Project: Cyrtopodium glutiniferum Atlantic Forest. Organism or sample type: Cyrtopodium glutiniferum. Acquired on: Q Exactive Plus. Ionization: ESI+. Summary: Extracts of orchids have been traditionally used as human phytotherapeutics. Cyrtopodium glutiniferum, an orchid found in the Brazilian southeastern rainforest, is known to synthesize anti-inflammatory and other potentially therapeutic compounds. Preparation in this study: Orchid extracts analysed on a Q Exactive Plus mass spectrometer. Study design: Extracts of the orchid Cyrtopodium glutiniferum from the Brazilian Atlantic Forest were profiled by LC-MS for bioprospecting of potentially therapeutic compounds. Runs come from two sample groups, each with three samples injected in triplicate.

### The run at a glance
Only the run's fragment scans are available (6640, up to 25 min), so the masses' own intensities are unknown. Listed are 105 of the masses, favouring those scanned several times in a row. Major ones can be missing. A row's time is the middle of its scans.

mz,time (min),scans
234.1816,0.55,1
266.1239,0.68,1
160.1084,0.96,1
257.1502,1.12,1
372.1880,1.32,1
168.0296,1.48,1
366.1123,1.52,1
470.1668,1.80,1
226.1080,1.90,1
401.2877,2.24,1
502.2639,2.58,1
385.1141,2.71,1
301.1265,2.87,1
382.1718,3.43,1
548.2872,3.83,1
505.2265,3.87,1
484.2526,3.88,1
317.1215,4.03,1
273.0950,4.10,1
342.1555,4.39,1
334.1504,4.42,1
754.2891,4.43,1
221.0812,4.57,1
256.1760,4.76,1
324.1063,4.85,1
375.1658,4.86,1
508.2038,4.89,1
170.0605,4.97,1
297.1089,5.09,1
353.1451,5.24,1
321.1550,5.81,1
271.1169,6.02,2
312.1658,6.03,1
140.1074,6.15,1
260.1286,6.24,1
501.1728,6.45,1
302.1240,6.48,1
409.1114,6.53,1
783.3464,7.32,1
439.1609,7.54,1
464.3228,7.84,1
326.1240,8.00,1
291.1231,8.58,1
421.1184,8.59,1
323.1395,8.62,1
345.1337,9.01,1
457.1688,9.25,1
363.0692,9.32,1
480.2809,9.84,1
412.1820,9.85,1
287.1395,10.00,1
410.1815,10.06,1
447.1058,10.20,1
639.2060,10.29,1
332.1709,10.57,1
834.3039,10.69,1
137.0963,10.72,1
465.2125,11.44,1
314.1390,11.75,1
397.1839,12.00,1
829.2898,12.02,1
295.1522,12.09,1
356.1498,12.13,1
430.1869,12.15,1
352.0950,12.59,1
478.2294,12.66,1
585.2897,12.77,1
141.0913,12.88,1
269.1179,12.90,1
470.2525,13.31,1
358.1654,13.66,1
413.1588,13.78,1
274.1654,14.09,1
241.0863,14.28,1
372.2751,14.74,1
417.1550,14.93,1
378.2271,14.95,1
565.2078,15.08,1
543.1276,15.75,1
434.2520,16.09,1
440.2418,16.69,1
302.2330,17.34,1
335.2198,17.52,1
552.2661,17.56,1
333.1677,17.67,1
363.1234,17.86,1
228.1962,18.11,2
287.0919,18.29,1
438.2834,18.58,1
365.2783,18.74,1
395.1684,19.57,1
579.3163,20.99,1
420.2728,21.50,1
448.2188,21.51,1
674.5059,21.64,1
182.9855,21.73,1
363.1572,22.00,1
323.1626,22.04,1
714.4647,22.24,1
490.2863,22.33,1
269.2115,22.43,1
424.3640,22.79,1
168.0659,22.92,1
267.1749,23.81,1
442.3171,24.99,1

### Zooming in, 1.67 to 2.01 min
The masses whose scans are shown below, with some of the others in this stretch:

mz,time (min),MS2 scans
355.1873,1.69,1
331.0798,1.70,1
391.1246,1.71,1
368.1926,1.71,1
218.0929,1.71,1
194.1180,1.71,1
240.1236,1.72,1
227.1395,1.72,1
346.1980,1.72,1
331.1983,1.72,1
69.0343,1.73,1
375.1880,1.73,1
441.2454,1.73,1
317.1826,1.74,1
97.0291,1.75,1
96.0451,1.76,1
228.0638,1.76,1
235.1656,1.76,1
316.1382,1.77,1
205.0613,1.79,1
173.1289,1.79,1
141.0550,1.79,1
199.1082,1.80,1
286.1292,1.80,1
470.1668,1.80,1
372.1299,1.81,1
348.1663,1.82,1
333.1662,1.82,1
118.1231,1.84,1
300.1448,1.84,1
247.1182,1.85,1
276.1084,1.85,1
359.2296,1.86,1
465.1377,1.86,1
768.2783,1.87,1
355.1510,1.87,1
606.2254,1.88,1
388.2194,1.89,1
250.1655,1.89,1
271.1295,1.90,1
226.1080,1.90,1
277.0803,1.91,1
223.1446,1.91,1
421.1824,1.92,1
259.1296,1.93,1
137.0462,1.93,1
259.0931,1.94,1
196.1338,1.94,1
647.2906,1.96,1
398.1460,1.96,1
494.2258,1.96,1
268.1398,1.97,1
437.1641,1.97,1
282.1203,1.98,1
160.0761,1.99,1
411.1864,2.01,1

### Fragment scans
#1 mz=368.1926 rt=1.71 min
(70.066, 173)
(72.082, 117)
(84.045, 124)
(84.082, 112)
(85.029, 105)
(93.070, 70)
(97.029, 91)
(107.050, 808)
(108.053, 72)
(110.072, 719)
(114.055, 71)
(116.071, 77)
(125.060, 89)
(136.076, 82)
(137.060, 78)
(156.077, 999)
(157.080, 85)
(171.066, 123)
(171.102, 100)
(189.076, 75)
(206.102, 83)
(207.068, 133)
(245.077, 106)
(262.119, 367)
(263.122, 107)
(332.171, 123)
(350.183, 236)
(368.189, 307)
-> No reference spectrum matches. No formula scored well. Precursor loses H2O to 350.183. By mass alone: 171.102 C9H15O3+, 156.077 C6H10N3O2+, 136.076 C8H10NO+, 125.060 C7H9O2+, 116.071 C5H10NO2+, 114.055 C5H8NO2+, 110.072 C5H8N3+, 107.050 C7H7O+, 97.029 C5H5O2+, 93.070 C7H9+, 85.029 C4H5O2+, 84.082 C5H10N+, 84.045 C4H6NO+, 72.082 C4H10N+, 70.066 C4H8N+.

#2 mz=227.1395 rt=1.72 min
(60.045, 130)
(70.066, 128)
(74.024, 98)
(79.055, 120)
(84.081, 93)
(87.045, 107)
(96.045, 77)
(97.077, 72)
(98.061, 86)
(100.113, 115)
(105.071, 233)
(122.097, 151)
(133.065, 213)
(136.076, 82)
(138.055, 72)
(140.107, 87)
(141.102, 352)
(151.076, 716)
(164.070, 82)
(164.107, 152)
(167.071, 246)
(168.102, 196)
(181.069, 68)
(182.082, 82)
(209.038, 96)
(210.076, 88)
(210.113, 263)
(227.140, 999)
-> C11H19N2O3+; most likely C11H15NO3 as [M+NH4]+. No structure assigned. Estimated probability 0.83.
Candidates for C11H15NO3 [M+NH4]+, with the chance of each: 2-acetamido-3-cyclohexa-1,4-dien-1-ylpropanoic acid, CC(=O)NC(CC1=CCC=CC1)C(=O)O, p=0.32; none of these, p=0.68
Annotated peaks: m/z 227.140 precursor; m/z 210.113 C11H16NO3+ loss of NH3; m/z 182.082 C9H12NO3+ loss of C2H7N; m/z 168.102 C9H14NO2+ loss of C2H5NO; m/z 167.071 C9H11O3+ loss of C2H8N2; m/z 164.107 C10H14NO+ loss of CH5NO2; m/z 151.076 C9H11O2+ loss of C2H8N2O; m/z 141.102 C7H13N2O+ loss of C4H6O2; m/z 140.107 C8H14NO+ loss of C3H5NO2; m/z 138.055 C7H8NO2+ loss of C4H11NO; m/z 136.076 C8H10NO+ loss of C3H9NO2; m/z 133.065 C9H9O+; m/z 122.097 C8H12N+; m/z 105.071 C8H9+; m/z 100.113 C6H14N+; m/z 98.061 C5H8NO+; m/z 97.077 C5H9N2+; m/z 96.045 C5H6NO+; m/z 87.045 C4H7O2+; m/z 84.081 C5H10N+; m/z 79.055 C6H7+; m/z 74.024 C2H4NO2+; m/z 70.066 C4H8N+; m/z 60.045 C2H6NO+

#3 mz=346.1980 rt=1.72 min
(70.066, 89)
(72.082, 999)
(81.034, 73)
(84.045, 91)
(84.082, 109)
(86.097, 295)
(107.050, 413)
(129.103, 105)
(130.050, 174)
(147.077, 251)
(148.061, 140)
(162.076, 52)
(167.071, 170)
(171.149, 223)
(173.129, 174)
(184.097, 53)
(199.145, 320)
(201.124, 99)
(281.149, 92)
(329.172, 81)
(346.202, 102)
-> Tentatively Val-Val-Glu, CC(C)C(N)C(=O)NC(C(=O)NC(CCC(=O)O)C(=O)O)C(C)C or a related isomer (C15H27N3O6, [M+H]+). Estimated probability 0.51.
Candidates for C15H27N3O6 [M+H]+, with the chance of each: Val-Val-Glu, CC(C)C(N)C(=O)NC(C(=O)NC(CCC(=O)O)C(=O)O)C(C)C, p=0.19; Val-Glu-Val, CC(C)C(N)C(=O)NC(CCC(=O)O)C(=O)NC(C(=O)O)C(C)C, p=0.08; none of these, p=0.73
Annotated peaks: m/z 346.202 precursor; m/z 329.172 C15H25N2O6+ loss of NH3; m/z 201.124 C9H17N2O3+; m/z 199.145 C10H19N2O2+; m/z 184.097 C9H14NO3+; m/z 173.129 C8H17N2O2+; m/z 171.149 C9H19N2O+; m/z 167.071 C9H11O3+; m/z 162.076 C6H12NO4+; m/z 148.061 C5H10NO4+; m/z 147.077 C5H11N2O3+; m/z 130.050 C5H8NO3+; m/z 129.103 C6H13N2O+; m/z 107.050 C7H7O+; m/z 86.097 C5H12N+; m/z 84.082 C5H10N+; m/z 84.045 C4H6NO+; m/z 81.034 C5H5O+; m/z 72.082 C4H10N+; m/z 70.066 C4H8N+

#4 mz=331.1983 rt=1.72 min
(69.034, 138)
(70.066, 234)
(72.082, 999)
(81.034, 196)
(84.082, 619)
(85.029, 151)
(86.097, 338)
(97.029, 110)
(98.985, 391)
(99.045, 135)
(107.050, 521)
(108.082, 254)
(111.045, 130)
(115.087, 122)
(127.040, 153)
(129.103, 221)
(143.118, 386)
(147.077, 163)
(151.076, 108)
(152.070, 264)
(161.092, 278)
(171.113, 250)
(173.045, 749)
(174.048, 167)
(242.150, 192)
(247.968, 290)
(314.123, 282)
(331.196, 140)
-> Ion formula probably C14H27N4O5+. This spectrum alone may not be enough to confirm it. Estimated probability 0.78.
Annotated peaks: m/z 331.196 precursor; m/z 242.150 C11H20N3O3+ loss of C3H7NO2; m/z 173.045 C7H9O5+; m/z 171.113 C8H15N2O2+; m/z 161.092 C6H13N2O3+; m/z 151.076 C9H11O2+; m/z 147.077 C5H11N2O3+; m/z 143.118 C7H15N2O+; m/z 129.103 C6H13N2O+; m/z 127.040 C6H7O3+; m/z 115.087 C5H11N2O+; m/z 111.045 C6H7O2+; m/z 108.082 C7H10N+; m/z 107.050 C7H7O+; m/z 99.045 C5H7O2+; m/z 97.029 C5H5O2+; m/z 86.097 C5H12N+; m/z 85.029 C4H5O2+; m/z 84.082 C5H10N+; m/z 81.034 C5H5O+; m/z 72.082 C4H10N+; m/z 70.066 C4H8N+; m/z 69.034 C4H5O+

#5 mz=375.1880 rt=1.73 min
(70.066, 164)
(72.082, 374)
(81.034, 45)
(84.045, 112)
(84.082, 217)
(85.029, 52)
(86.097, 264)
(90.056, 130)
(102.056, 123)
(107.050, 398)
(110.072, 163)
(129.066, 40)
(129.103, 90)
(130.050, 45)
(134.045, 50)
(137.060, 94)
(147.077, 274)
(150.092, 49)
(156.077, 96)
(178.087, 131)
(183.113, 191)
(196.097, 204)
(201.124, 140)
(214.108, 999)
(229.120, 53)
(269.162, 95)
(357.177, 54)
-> Ion formula probably C15H27N4O7+. Estimated probability 0.65.
Annotated peaks: m/z 269.162 C12H21N4O3+; m/z 229.120 C10H17N2O4+; m/z 214.108 C10H16NO4+; m/z 201.124 C9H17N2O3+; m/z 196.097 C10H14NO3+; m/z 183.113 C9H15N2O2+; m/z 178.087 C10H12NO2+; m/z 156.077 C6H10N3O2+; m/z 150.092 C9H12NO+; m/z 147.077 C5H11N2O3+; m/z 137.060 C8H9O2+; m/z 134.045 C4H8NO4+; m/z 130.050 C5H8NO3+; m/z 129.103 C6H13N2O+; m/z 129.066 C5H9N2O2+; m/z 110.072 C5H8N3+; m/z 107.050 C7H7O+; m/z 102.056 C4H8NO2+; m/z 90.056 C3H8NO2+; m/z 86.097 C5H12N+; m/z 85.029 C4H5O2+; m/z 84.082 C5H10N+; m/z 84.045 C4H6NO+; m/z 81.034 C5H5O+; m/z 72.082 C4H10N+; m/z 70.066 C4H8N+

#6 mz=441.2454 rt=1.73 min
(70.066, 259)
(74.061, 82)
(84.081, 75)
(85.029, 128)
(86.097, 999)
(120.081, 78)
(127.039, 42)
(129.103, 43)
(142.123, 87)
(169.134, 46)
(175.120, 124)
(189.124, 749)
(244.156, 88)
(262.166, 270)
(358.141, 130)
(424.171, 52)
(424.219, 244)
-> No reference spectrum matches. Candidate ion formulas, none certain: C18H37N2O10+ 0.66. Under C18H37N2O10+: peaks explained: 262.166 C12H24NO5+, 244.156 C12H22NO4+, 189.124 C8H17N2O3+, 169.134 C9H17N2O+, 142.123 C8H16NO+, 129.103 C6H13N2O+, 127.039 C6H7O3+, 120.081 C8H10N+, 86.097 C5H12N+, 85.029 C4H5O2+, 84.081 C5H10N+, 74.061 C3H8NO+, 70.066 C4H8N+.

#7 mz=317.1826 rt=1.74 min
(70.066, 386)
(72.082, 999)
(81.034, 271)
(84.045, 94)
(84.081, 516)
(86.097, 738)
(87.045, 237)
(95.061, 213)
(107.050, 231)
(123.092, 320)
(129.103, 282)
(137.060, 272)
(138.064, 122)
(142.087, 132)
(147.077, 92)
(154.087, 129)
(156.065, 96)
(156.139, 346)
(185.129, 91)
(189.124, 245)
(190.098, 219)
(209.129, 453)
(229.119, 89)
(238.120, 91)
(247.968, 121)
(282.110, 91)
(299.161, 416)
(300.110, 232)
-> Ion formula probably C13H25N4O5+. This spectrum alone may not be enough to confirm it. Estimated probability 0.66.
Annotated peaks: m/z 238.120 C11H16N3O3+; m/z 229.119 C10H17N2O4+ loss of C3H8N2O; m/z 209.129 C11H17N2O2+; m/z 190.098 C10H12N3O+; m/z 189.124 C8H17N2O3+; m/z 185.129 C9H17N2O2+; m/z 156.139 C9H18NO+; m/z 156.065 C7H10NO3+; m/z 154.087 C8H12NO2+; m/z 147.077 C5H11N2O3+; m/z 142.087 C7H12NO2+; m/z 137.060 C8H9O2+; m/z 129.103 C6H13N2O+; m/z 123.092 C7H11N2+; m/z 107.050 C7H7O+; m/z 95.061 C5H7N2+; m/z 87.045 C4H7O2+; m/z 86.097 C5H12N+; m/z 84.081 C5H10N+; m/z 84.045 C4H6NO+; m/z 81.034 C5H5O+; m/z 72.082 C4H10N+; m/z 70.066 C4H8N+

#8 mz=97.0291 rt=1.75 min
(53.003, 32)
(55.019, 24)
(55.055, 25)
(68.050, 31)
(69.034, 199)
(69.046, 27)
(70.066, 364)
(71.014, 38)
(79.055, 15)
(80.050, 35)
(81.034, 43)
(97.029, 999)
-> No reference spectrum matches. No formula scored well. Precursor loses CO to 69.034. By mass alone: 81.034 C5H5O+, 69.034 C4H5O+.

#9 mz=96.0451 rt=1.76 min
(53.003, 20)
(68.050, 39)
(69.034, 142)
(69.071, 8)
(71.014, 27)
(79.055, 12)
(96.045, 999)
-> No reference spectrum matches. No formula scored well. Precursor loses HCN to 69.034, CO to 68.050.

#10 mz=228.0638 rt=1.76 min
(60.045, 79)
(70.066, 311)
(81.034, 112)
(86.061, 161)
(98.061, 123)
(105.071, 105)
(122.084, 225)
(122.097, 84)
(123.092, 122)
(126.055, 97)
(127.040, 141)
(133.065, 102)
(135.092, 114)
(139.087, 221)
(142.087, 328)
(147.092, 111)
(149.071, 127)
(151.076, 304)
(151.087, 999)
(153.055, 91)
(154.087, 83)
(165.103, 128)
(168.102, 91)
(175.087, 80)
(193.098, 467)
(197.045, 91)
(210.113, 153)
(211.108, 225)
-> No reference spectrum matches. No formula scored well. By mass alone: 151.087 C8H11N2O+, 139.087 C7H11N2O+, 127.040 C6H7O3+, 126.055 C6H8NO2+, 123.092 C7H11N2+, 105.071 C8H9+, 98.061 C5H8NO+, 86.061 C4H8NO+, 81.034 C5H5O+.

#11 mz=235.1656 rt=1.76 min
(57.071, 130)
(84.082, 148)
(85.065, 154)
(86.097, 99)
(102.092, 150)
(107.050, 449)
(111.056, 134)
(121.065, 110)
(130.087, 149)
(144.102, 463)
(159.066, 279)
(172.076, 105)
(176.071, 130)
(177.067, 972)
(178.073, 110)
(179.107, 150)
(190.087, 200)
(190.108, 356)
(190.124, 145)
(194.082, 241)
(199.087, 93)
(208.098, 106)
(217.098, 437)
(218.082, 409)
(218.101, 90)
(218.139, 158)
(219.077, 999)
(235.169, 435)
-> Ion formula C10H23N2O4+; adduct and structure open. Another ion of the same compound would help confirm this. Some main peaks are unassigned, so the spectrum may be mixed.

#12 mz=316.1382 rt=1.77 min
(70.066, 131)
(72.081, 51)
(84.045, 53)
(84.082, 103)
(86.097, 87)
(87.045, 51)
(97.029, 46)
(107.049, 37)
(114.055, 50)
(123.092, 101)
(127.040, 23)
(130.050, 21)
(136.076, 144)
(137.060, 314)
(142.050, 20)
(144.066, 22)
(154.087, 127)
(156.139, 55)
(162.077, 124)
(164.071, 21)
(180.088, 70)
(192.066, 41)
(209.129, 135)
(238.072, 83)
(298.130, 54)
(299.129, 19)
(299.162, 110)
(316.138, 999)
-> Ion formula probably C12H23NNaO7+. Another ion of the same compound would help confirm this. Estimated probability 0.60.
Annotated peaks: m/z 316.138 precursor; m/z 192.066 C10H10NO3+; m/z 180.088 C6H14NO5+; m/z 164.071 C9H10NO2+; m/z 162.077 C6H12NO4+; m/z 156.139 C9H18NO+; m/z 154.087 C8H12NO2+; m/z 144.066 C6H10NO3+; m/z 142.050 C6H8NO3+; m/z 137.060 C8H9O2+; m/z 136.076 C8H10NO+; m/z 130.050 C5H8NO3+; m/z 127.040 C6H7O3+; m/z 114.055 C5H8NO2+; m/z 107.049 C7H7O+; m/z 97.029 C5H5O2+; m/z 87.045 C4H7O2+; m/z 86.097 C5H12N+; m/z 84.082 C5H10N+; m/z 84.045 C4H6NO+; m/z 72.081 C4H10N+; m/z 70.066 C4H8N+

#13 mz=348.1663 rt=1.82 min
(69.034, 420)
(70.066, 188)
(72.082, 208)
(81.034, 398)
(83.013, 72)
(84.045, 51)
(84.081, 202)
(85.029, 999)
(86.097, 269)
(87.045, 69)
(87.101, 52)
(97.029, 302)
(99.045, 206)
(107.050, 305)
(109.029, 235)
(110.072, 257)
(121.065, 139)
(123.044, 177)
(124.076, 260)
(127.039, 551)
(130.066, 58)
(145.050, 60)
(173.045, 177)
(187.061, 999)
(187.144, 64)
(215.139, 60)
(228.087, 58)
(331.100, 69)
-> Ion formula probably C15H26NO8+. Estimated probability 0.78.
Annotated peaks: m/z 228.087 C10H14NO5+; m/z 187.061 C8H11O5+; m/z 173.045 C7H9O5+; m/z 145.050 C6H9O4+; m/z 127.039 C6H7O3+; m/z 123.044 C7H7O2+; m/z 121.065 C8H9O+; m/z 109.029 C6H5O2+; m/z 107.050 C7H7O+; m/z 99.045 C5H7O2+; m/z 97.029 C5H5O2+; m/z 87.045 C4H7O2+; m/z 85.029 C4H5O2+; m/z 83.013 C4H3O2+; m/z 81.034 C5H5O+; m/z 69.034 C4H5O+

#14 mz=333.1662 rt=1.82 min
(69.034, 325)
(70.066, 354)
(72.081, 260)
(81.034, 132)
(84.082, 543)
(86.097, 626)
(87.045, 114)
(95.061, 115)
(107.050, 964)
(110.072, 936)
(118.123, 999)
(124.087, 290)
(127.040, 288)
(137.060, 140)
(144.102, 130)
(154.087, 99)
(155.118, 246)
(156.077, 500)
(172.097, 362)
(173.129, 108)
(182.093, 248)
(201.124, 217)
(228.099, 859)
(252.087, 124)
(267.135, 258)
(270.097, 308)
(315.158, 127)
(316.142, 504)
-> Ion formula probably C14H25N2O7+. Estimated probability 0.58.
Annotated peaks: m/z 267.135 C13H19N2O4+; m/z 252.087 C12H14NO5+; m/z 201.124 C9H17N2O3+; m/z 173.129 C8H17N2O2+; m/z 172.097 C8H14NO3+; m/z 155.118 C8H15N2O+; m/z 154.087 C8H12NO2+; m/z 144.102 C7H14NO2+; m/z 137.060 C8H9O2+; m/z 127.040 C6H7O3+; m/z 118.123 C6H16NO+; m/z 107.050 C7H7O+; m/z 95.061 C5H7N2+; m/z 87.045 C4H7O2+; m/z 86.097 C5H12N+; m/z 84.082 C5H10N+; m/z 81.034 C5H5O+; m/z 72.081 C4H10N+; m/z 70.066 C4H8N+; m/z 69.034 C4H5O+

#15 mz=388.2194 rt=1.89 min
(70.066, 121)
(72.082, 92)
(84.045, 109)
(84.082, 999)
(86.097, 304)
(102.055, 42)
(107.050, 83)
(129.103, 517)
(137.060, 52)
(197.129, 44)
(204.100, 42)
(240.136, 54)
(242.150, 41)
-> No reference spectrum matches. Candidate ion formulas, none certain: C16H30N5O6+ 0.70. Top candidate: [M+H]+ of C16H29N5O6. Under C16H30N5O6+: peaks explained: 242.150 C11H20N3O3+, 240.136 C11H18N3O3+, 204.100 C7H14N3O4+, 197.129 C10H17N2O2+, 137.060 C8H9O2+, 129.103 C6H13N2O+, 107.050 C7H7O+, 102.055 C4H8NO2+, 86.097 C5H12N+, 84.082 C5H10N+, 84.045 C4H6NO+, 72.082 C4H10N+, 70.066 C4H8N+.

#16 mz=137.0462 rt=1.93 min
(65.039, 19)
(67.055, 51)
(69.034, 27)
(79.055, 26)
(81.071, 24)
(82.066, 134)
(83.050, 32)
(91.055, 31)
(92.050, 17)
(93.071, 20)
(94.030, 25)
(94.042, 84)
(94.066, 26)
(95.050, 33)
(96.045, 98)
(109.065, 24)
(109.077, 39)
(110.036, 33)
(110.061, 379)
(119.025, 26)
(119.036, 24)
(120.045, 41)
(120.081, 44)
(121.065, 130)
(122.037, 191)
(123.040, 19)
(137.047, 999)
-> C5H5N4O+; most likely C5H4N4O as [M+H]+. No structure assigned.

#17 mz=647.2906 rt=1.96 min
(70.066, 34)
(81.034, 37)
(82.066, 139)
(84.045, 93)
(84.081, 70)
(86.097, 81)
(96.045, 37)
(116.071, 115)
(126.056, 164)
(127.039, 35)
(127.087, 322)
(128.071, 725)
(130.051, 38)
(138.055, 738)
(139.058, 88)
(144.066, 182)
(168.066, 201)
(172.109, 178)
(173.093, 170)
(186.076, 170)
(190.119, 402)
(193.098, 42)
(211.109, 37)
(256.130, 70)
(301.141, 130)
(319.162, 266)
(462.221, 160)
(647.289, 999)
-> [M+H-H2O]+ of C26H44N6O14; probably (NAM)-Aem(NH2), CC(=O)NC1C(O)OC(CO)C(O)C1OC(C)C(=O)NC(C)C(=O)NC(CCC(=O)NC(CCCC(N)C(N)=O)C(=O)O)C(=O)O or a near isomer. Estimated probability 0.83. Class: Saccharolipids.
Candidates for C26H44N6O14 [M+H-H2O]+, with the chance of each: (NAM)-Aem(NH2), CC(=O)NC1C(O)OC(CO)C(O)C1OC(C)C(=O)NC(C)C(=O)NC(CCC(=O)NC(CCCC(N)C(N)=O)C(=O)O)C(=O)O, p=0.42; CC(NC(=O)C(C)OC1C(O)C(CO)OC(O)C1CC(N)=O)C(=O)NC(CCC(=O)NC(CCCC(N)C(N)=O)C(=O)O)C(=O)O, p=0.05; CC(=O)NC(C=O)C(OC(C)C(=O)NC(C)C(=O)NC(CCC(=O)NC(CCCC(N)C(N)=O)C(=O)O)C(=O)O)C(O)C(O)CO, p=0.04; none of these, p=0.49
Annotated peaks: m/z 647.289 precursor; m/z 319.162 C12H23N4O6+; m/z 301.141 C13H21N2O6+; m/z 256.130 C11H18N3O4+; m/z 211.109 C10H15N2O3+; m/z 193.098 C10H13N2O2+; m/z 190.119 C7H16N3O3+; m/z 186.076 C8H12NO4+; m/z 173.093 C7H13N2O3+; m/z 172.109 C7H14N3O2+; m/z 168.066 C8H10NO3+; m/z 144.066 C6H10NO3+; m/z 138.055 C7H8NO2+; m/z 130.051 C5H8NO3+; m/z 128.071 C6H10NO2+; m/z 127.087 C6H11N2O+; m/z 127.039 C6H7O3+; m/z 126.056 C6H8NO2+; m/z 116.071 C5H10NO2+; m/z 96.045 C5H6NO+; m/z 86.097 C5H12N+; m/z 84.081 C5H10N+; m/z 84.045 C4H6NO+; m/z 82.066 C5H8N+; m/z 81.034 C5H5O+; m/z 70.066 C4H8N+

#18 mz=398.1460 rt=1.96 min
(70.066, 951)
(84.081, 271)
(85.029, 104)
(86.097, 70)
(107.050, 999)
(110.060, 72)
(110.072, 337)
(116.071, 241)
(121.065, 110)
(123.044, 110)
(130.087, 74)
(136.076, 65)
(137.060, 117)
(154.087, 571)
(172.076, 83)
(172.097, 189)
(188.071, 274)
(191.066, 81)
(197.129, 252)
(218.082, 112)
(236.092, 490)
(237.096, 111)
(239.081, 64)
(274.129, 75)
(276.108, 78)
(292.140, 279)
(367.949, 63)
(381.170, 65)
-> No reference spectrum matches. No formula scored well. By mass alone: 172.097 C8H14NO3+, 154.087 C8H12NO2+, 136.076 C8H10NO+, 130.087 C6H12NO2+, 123.044 C7H7O2+, 121.065 C8H9O+, 116.071 C5H10NO2+, 110.072 C5H8N3+, 110.060 C6H8NO+, 107.050 C7H7O+, 86.097 C5H12N+, 85.029 C4H5O2+, 84.081 C5H10N+, 70.066 C4H8N+.

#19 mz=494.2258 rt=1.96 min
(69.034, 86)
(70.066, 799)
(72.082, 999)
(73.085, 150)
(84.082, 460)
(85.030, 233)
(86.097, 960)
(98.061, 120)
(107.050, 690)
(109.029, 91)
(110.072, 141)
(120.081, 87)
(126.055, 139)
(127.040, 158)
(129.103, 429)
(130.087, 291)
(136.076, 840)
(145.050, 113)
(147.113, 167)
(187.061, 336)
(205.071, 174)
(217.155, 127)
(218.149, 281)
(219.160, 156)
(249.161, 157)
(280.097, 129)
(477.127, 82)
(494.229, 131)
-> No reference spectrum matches. No formula scored well. By mass alone: 147.113 C6H15N2O2+, 136.076 C8H10NO+, 130.087 C6H12NO2+, 129.103 C6H13N2O+, 127.040 C6H7O3+, 126.055 C6H8NO2+, 120.081 C8H10N+, 110.072 C5H8N3+, 109.029 C6H5O2+, 107.050 C7H7O+, 98.061 C5H8NO+, 86.097 C5H12N+, 84.082 C5H10N+, 72.082 C4H10N+, 69.034 C4H5O+.

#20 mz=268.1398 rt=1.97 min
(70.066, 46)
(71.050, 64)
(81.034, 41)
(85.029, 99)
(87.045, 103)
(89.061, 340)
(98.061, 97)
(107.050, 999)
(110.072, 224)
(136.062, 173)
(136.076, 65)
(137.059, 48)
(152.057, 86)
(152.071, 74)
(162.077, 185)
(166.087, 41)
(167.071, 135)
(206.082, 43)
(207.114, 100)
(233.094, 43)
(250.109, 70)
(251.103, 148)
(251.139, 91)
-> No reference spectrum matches. Candidate ion formulas, none certain: C10H22NO7+ 0.57. Under C10H22NO7+: fragment formulas: 167.071 C9H11O3+, 166.087 C9H12NO2+, 162.077 C6H12NO4+, 152.071 C8H10NO2+, 152.057 C4H10NO5+, 137.059 C8H9O2+, 107.050 C7H7O+, 89.061 C4H9O2+, 87.045 C4H7O2+, 85.029 C4H5O2+, 81.034 C5H5O+, 71.050 C4H7O+.

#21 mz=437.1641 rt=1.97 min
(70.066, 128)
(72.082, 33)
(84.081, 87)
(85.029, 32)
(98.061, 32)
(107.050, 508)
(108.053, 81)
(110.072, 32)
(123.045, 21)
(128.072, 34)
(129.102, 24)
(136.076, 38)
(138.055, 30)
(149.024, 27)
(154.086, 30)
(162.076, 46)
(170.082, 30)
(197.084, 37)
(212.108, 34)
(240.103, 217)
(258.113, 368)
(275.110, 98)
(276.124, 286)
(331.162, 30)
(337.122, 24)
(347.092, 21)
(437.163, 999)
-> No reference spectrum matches. No formula scored well. By mass alone: 170.082 C8H12NO3+, 149.024 C8H5O3+, 136.076 C8H10NO+, 128.072 C6H10NO2+, 110.072 C5H8N3+, 107.050 C7H7O+, 98.061 C5H8NO+, 85.029 C4H5O2+, 84.081 C5H10N+, 72.082 C4H10N+, 70.066 C4H8N+.

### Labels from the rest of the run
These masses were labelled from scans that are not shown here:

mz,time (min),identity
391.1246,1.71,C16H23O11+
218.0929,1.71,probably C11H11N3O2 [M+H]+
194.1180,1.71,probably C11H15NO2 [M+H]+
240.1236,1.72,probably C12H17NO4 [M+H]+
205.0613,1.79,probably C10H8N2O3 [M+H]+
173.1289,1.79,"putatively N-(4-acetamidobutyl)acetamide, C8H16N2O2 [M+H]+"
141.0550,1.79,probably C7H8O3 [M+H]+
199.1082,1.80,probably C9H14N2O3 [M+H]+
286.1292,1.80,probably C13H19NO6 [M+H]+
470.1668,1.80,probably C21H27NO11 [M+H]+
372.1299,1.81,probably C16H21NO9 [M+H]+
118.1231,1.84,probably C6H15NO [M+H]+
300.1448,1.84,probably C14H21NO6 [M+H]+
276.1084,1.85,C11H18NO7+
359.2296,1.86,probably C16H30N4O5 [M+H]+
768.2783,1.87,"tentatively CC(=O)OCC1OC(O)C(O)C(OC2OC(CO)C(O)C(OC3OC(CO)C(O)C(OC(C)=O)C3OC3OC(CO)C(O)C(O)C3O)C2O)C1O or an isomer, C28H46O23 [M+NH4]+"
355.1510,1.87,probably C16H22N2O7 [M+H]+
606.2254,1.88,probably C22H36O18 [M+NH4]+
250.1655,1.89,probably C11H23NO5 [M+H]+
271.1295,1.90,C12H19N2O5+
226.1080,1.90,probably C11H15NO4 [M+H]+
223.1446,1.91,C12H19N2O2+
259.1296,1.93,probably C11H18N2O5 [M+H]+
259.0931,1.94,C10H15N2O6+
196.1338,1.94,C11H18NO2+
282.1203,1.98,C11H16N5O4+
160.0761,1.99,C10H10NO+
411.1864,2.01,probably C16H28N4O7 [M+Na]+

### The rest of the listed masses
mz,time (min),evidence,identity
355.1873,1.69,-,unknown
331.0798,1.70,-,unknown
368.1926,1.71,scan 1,unknown
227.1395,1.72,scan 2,probably C11H15NO3 [M+NH4]+
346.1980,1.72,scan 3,"tentatively Val-Val-Glu or an isomer, C15H27N3O6 [M+H]+"
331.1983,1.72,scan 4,tentatively C14H27N4O5+
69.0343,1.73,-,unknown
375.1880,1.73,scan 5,tentatively C15H27N4O7+
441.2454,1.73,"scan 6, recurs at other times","unknown (perhaps background, or a peak's tail)"
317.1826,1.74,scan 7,tentatively C13H25N4O5+
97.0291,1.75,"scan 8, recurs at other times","unknown (perhaps background, or a peak's tail)"
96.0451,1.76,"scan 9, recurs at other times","unknown (perhaps background, or a peak's tail)"
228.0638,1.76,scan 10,unknown
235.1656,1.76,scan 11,probably C10H23N2O4+ (the spectrum may be mixed)
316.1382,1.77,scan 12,tentatively C12H23NNaO7+
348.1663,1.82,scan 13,tentatively C15H26NO8+
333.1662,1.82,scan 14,tentatively C14H25N2O7+
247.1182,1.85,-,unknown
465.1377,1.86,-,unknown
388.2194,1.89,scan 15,unknown
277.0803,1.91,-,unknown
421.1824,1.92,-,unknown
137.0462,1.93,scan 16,probably C5H4N4O [M+H]+
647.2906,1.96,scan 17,"likely (NAM)-Aem(NH2) or an isomer, C26H44N6O14 [M+H-H2O]+"
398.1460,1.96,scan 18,unknown
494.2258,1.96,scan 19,unknown
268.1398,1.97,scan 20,unknown
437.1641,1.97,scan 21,unknown